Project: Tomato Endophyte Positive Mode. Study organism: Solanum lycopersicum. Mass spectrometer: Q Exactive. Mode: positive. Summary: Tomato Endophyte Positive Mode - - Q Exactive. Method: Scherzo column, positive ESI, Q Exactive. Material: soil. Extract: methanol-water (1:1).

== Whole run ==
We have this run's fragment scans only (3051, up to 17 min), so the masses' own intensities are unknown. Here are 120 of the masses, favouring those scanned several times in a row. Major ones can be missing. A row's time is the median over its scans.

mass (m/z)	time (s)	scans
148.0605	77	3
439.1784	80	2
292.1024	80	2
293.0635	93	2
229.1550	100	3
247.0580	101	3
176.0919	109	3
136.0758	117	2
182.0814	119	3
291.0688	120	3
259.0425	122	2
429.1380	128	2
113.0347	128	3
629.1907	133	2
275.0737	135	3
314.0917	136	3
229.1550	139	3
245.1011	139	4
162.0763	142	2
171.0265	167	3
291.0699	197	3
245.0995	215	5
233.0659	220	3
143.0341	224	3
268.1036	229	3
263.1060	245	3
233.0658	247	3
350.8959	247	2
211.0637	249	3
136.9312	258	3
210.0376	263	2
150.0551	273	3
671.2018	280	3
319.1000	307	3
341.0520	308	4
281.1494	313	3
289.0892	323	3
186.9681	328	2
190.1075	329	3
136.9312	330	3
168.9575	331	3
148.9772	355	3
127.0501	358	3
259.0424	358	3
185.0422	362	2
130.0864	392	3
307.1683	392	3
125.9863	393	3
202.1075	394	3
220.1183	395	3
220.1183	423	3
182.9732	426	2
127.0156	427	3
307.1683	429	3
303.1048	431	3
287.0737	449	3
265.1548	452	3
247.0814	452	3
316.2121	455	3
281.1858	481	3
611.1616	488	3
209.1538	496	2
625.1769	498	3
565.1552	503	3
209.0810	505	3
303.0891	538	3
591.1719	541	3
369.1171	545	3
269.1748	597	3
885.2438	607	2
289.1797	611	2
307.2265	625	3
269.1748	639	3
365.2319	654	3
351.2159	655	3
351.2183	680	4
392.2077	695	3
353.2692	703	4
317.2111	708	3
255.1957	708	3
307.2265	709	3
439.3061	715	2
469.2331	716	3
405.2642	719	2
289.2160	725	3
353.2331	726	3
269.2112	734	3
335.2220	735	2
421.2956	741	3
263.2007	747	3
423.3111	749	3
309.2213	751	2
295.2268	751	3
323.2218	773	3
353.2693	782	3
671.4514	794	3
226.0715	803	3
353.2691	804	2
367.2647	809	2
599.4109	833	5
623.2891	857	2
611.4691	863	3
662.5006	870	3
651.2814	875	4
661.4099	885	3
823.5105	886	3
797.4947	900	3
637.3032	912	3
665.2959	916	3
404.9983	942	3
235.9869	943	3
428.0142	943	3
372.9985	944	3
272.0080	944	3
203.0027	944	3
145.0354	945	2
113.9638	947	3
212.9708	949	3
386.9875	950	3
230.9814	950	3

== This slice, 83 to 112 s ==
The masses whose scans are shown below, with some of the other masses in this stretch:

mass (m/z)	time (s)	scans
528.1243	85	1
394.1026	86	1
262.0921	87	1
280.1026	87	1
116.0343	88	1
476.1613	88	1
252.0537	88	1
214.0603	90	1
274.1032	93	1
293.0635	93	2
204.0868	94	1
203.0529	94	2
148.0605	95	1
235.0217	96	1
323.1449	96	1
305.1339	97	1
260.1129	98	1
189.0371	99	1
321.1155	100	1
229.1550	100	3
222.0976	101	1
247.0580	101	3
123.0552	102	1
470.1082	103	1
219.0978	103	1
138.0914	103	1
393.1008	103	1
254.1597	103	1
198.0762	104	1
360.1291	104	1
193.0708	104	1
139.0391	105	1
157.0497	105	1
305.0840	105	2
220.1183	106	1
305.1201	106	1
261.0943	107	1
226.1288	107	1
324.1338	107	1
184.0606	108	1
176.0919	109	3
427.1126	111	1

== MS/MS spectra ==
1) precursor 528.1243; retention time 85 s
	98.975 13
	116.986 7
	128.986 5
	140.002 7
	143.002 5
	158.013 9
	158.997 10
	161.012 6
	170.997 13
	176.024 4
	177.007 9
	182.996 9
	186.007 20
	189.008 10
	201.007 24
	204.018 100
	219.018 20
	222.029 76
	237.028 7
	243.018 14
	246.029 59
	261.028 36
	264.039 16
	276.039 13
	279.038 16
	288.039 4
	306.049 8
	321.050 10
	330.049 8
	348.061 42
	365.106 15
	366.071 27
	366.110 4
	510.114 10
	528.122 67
Losses from the precursor: C6H10O5 to 366.071, C6H12O6 to 348.061, C12H20O10 to 204.018. Candidate ion formulas, none certain: C20H28NNaO12P+ 0.29. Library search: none.

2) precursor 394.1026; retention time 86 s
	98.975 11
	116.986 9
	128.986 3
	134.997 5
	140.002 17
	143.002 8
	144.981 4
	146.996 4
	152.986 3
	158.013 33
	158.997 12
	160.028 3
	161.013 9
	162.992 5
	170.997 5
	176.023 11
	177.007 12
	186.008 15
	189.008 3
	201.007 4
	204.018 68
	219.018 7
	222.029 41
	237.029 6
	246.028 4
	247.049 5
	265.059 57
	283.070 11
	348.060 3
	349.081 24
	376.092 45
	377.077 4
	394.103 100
Reads as metal adduct ion. Estimated probability 0.84.

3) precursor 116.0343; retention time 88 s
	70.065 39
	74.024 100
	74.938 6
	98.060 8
The ion is C4H6NO3+. Estimated probability 1.00.
Structure candidates for C4H5NO3 [M+H]+, most likely first: 0.22 3-aminooxolane-2,5-dione, NC1CC(=O)OC1=O; 0.05 4-oxoazetidine-2-carboxylic acid, O=C1CC(C(=O)O)N1; 0.73 not listed
Fragment ions: 74.024: C2H4NO2+ (loss of C2H2O)

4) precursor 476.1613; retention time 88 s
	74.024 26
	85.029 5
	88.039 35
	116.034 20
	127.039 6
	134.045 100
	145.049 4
Low-mass fragments fit 127.039 C6H7O3+, 116.034 C4H6NO3+, 88.039 C3H6NO2+, 85.029 C4H5O2+, 74.024 C2H4NO2+. Candidate ion formulas, none certain: C29H22N3O4+ 0.08. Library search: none.

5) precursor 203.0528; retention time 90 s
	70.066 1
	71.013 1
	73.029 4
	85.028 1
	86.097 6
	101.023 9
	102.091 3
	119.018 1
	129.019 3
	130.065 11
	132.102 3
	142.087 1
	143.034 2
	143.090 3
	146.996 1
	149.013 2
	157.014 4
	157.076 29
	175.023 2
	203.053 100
Low-mass fragments fit 157.076 C10H9N2+, 157.014 C6H5O5+, 130.065 C9H8N+, 129.019 C5H5O4+, 73.029 C3H5O2+. Possible markers: 130.065 (indole methylene). No confident formula. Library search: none.

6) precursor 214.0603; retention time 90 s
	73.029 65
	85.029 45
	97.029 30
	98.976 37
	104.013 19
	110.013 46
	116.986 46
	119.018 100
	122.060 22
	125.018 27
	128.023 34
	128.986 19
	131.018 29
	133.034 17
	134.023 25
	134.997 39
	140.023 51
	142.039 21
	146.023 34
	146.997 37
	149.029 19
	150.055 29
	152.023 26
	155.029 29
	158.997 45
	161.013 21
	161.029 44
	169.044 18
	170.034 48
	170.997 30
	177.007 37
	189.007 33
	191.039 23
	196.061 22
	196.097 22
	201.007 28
Low-mass fragments fit 122.060 C7H8NO+, 97.029 C5H5O2+, 85.029 C4H5O2+, 73.029 C3H5O2+. No confident formula. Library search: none.

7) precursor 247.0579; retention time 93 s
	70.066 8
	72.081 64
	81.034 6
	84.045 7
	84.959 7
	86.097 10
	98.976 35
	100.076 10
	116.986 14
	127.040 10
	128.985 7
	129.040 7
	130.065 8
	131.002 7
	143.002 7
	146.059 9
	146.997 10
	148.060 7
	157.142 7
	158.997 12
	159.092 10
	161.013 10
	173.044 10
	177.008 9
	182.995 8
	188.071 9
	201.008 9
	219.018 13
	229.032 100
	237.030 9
Tentative composition C11H12NaO5+. Another ion of the same compound would help confirm this.

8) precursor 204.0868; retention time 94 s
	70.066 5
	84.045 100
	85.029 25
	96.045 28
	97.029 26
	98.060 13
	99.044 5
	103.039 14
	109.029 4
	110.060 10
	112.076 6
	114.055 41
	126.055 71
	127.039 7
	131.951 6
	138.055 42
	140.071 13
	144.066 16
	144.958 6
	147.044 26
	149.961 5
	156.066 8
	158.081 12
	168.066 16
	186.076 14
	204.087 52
[M+H-H2O]+ of C8H15NO6; a weak lead is N-acetylglucosamine, CC(=O)NC1C(O)OC(CO)C(O)C1O or something close to it. Estimated probability 0.65. Class: Organooxygen compounds.
Fragment ions: 70.066: C4H8N+; 84.045: C4H6NO+; 85.029: C4H5O2+; 96.045: C5H6NO+; 97.029: C5H5O2+; 98.060: C5H8NO+; 99.044: C5H7O2+; 103.039: C4H7O3+; 109.029: C6H5O2+; 110.060: C6H8NO+ (loss of C2H6O4); 112.076: C6H10NO+ (loss of C2H4O4); 114.055: C5H8NO2+ (loss of C3H6O3); 126.055: C6H8NO2+ (loss of C2H6O3); 127.039: C6H7O3+ (loss of C2H7NO2); 138.055: C7H8NO2+; 140.071: C7H10NO2+ (loss of CH2O2 + H2O); 144.066: C6H10NO3+ (loss of C2H4O2); 156.066: C7H10NO3+ (loss of CH4O2); 158.081: C7H12NO3+ (loss of CH2O2); 168.066: C8H10NO3+ (loss of 2 H2O); 186.076: C8H12NO4+ (loss of H2O); 204.087: C8H14NO5+ (precursor)

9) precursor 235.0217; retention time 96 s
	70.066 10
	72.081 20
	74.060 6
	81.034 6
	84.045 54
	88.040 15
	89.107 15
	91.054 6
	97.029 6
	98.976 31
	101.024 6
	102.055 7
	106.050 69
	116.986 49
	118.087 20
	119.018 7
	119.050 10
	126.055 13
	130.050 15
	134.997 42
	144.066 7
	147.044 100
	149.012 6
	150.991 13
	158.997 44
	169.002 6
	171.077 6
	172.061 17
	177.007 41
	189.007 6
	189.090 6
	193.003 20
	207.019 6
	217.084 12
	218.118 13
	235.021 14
Low-mass fragments fit 130.050 C5H8NO3+, 106.050 C3H8NO3+, 102.055 C4H8NO2+, 101.024 C4H5O3+, 97.029 C5H5O2+, 88.040 C3H6NO2+, 84.045 C4H6NO+, 81.034 C5H5O+, 74.060 C3H8NO+. Possible markers: 84.045 (glutamate or glutamine fragment). No confident formula. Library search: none.

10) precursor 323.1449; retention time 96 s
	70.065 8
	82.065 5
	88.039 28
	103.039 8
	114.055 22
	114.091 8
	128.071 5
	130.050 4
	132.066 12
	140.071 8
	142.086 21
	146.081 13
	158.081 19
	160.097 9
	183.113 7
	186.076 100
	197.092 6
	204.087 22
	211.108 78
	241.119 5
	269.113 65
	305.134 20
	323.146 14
Tentatively avenic acid A, O=C(O)C(O)CCNC(CCNC(CCO)C(=O)O)C(=O)O (C12H22N2O8, [M+H]+). Estimated probability 0.51.
Structure candidates for C12H22N2O8 [M+H]+, most likely first: 0.51 avenic acid A, O=C(O)C(O)CCNC(CCNC(CCO)C(=O)O)C(=O)O; 0.10 CC(O)C(NCCC(NCCC(O)C(=O)O)C(=O)O)C(=O)O; 0.39 not listed
Fragment ions: 70.065: C4H8N+; 82.065: C5H8N+; 88.039: C3H6NO2+; 103.039: C4H7O3+; 114.055: C5H8NO2+; 114.091: C6H12NO+; 128.071: C6H10NO2+; 130.050: C5H8NO3+; 132.066: C5H10NO3+; 140.071: C7H10NO2+; 142.086: C7H12NO2+; 146.081: C6H12NO3+; 158.081: C7H12NO3+; 160.097: C7H14NO3+; 183.113: C9H15N2O2+; 186.076: C8H12NO4+; 197.092: C9H13N2O3+; 204.087: C8H14NO5+; 211.108: C10H15N2O3+; 241.119: C11H17N2O4+; 269.113: C12H17N2O5+ (loss of 3 H2O); 305.134: C12H21N2O7+ (loss of H2O); 323.146: C12H23N2O8+ (precursor)

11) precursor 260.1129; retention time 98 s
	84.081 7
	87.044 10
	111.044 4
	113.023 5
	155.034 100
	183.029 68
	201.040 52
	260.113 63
Tentative composition C11H18NO6+. Estimated probability 0.51.
Fragment ions: 84.081: C5H10N+; 87.044: C4H7O2+; 111.044: C6H7O2+; 113.023: C5H5O3+; 155.034: C7H7O4+; 183.029: C8H7O5+; 201.040: C8H9O6+ (loss of C3H9N); 260.113: C11H18NO6+ (precursor)

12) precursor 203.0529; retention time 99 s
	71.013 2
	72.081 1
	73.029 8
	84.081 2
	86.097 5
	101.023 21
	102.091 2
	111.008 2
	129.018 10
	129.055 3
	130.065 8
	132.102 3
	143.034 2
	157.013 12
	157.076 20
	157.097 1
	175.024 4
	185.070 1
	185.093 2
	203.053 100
Low-mass fragments fit 157.076 C10H9N2+, 157.013 C6H5O5+, 130.065 C9H8N+, 73.029 C3H5O2+. Possible markers: 130.065 (indole methylene). No confident formula. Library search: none.

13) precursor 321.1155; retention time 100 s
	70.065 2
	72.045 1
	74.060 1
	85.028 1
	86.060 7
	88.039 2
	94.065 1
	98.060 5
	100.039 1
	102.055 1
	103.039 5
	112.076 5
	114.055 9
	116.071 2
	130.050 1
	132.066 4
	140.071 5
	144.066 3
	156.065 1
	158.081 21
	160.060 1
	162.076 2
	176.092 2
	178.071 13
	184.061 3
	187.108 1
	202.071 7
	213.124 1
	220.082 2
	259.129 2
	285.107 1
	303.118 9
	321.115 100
Low-mass fragments fit 158.081 C7H12NO3+, 144.066 C6H10NO3+, 140.071 C7H10NO2+, 132.066 C5H10NO3+, 130.050 C5H8NO3+, 116.071 C5H10NO2+, 114.055 C5H8NO2+, 112.076 C6H10NO+, 103.039 C4H7O3+, 102.055 C4H8NO2+, 100.039 C4H6NO2+, 98.060 C5H8NO+, 88.039 C3H6NO2+, 86.060 C4H8NO+, 85.028 C4H5O2+, 74.060 C3H8NO+, 70.065 C4H8N+. No confident formula. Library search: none.

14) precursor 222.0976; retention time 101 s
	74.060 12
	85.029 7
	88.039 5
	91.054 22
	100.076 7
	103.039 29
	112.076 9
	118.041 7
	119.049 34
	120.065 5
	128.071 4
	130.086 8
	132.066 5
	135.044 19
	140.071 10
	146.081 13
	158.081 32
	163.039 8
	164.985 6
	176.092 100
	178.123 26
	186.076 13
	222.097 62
Ion C8H16NO6+, likely [M+H]+ of C8H15NO6; structure open. Estimated probability 0.99.
Structure candidates for C8H15NO6 [M+H]+, most likely first: 0.20 avenic acid B, O=C(O)C(O)CCNC(CCO)C(=O)O; 0.04 CC(O)C(NCCC(O)C(=O)O)C(=O)O (in silico); 0.76 not listed
Fragment ions: 74.060: C3H8NO+; 85.029: C4H5O2+; 88.039: C3H6NO2+; 91.054: C7H7+; 100.076: C5H10NO+; 103.039: C4H7O3+; 112.076: C6H10NO+; 120.065: C4H10NO3+; 128.071: C6H10NO2+ (loss of C2H6O4); 130.086: C6H12NO2+ (loss of C2H4O4); 132.066: C5H10NO3+ (loss of C3H6O3); 140.071: C7H10NO2+; 146.081: C6H12NO3+ (loss of C2H4O3); 158.081: C7H12NO3+ (loss of CH2O2 + H2O); 176.092: C7H14NO4+ (loss of CH2O2); 186.076: C8H12NO4+ (loss of 2 H2O); 222.097: C8H16NO6+ (precursor)

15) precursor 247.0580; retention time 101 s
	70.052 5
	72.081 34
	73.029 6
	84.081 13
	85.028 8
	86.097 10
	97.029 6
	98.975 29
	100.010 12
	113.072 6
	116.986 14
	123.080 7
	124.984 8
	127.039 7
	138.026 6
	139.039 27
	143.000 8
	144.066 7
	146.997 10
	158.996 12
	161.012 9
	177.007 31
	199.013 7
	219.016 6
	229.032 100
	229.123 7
Low-mass fragments fit 144.066 C6H10NO3+, 123.080 C8H11O+, 113.072 C5H9N2O+, 97.029 C5H5O2+, 86.097 C5H12N+, 85.028 C4H5O2+, 84.081 C5H10N+, 73.029 C3H5O2+, 72.081 C4H10N+. No confident formula. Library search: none.

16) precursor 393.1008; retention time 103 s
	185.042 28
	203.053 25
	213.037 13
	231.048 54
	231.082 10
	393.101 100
Ion C13H22NaO12+, likely [M+Na]+ of C13H22O12; structure open. Estimated probability 0.97.
Fragment ions: 185.042: C6H10NaO5+; 203.053: C6H12NaO6+; 213.037: C7H10NaO6+; 231.048: C7H12NaO7+; 393.101: C13H22NaO12+ (precursor)

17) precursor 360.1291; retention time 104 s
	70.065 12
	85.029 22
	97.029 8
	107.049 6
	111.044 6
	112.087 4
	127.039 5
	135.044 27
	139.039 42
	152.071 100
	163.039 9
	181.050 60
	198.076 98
The ion is C15H22NO9+. Estimated probability 1.00.
Fragment ions: 70.065: C4H8N+; 85.029: C4H5O2+; 97.029: C5H5O2+; 107.049: C7H7O+; 111.044: C6H7O2+; 127.039: C6H7O3+; 135.044: C8H7O2+; 139.039: C7H7O3+; 152.071: C8H10NO2+; 163.039: C9H7O3+; 181.050: C9H9O4+; 198.076: C9H12NO4+

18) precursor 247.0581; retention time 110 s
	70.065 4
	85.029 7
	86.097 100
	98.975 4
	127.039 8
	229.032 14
Low-mass fragments fit 127.039 C6H7O3+, 86.097 C5H12N+, 85.029 C4H5O2+. Possible markers: 86.097 (leucine or isoleucine immonium). No confident formula. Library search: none.

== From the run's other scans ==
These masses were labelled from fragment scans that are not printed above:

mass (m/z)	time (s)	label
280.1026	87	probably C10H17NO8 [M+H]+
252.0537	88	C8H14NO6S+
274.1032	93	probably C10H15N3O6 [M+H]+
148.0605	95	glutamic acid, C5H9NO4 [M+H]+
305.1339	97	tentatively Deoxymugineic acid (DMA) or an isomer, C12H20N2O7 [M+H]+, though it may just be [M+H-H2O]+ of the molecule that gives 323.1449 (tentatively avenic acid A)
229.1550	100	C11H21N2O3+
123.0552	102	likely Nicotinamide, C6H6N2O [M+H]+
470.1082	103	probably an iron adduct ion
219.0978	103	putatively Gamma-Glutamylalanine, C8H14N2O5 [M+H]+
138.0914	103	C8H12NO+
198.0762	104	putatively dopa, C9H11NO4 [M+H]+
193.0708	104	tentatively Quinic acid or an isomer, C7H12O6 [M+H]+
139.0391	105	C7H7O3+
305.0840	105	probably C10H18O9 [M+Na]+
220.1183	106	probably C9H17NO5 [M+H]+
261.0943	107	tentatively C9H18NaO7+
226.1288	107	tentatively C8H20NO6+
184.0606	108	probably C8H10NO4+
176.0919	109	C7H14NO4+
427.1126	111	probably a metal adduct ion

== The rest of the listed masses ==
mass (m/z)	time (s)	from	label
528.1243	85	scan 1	no label
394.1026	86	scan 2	probably a metal adduct ion
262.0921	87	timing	probably [M+H-H2O]+ of the molecule that gives 280.1026 (C10H17NO8)
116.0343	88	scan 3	C4H6NO3+
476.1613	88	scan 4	no label
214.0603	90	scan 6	no label
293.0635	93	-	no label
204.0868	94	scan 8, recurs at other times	tentatively N-acetylglucosamine or an isomer, C8H15NO6 [M+H-H2O]+ (perhaps background, or a peak's tail)
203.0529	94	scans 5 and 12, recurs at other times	no label (perhaps background, or a peak's tail)
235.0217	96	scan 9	no label
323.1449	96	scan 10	tentatively avenic acid A, C12H22N2O8 [M+H]+
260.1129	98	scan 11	tentatively C11H18NO6+
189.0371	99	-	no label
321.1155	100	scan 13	no label
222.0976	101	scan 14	probably C8H15NO6 [M+H]+
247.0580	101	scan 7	tentatively C11H12NaO5+
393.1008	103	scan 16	probably C13H22O12 [M+Na]+
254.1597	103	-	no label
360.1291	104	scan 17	C15H22NO9+
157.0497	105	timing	probably [M+H-2H2O]+ of the molecule that gives 193.0708 (tentatively Quinic acid or an isomer)
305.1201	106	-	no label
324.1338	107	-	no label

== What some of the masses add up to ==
- At 87 s, 2 masses probably come from one molecule, C10H17NO8: 280.1026 [M+H]+ and 262.0921 [M+H-H2O]+.
- At 104 s, 2 masses probably come from one molecule, tentatively Quinic acid or an isomer (C7H12O6): 193.0708 [M+H]+ and 157.0497 [M+H-2H2O]+.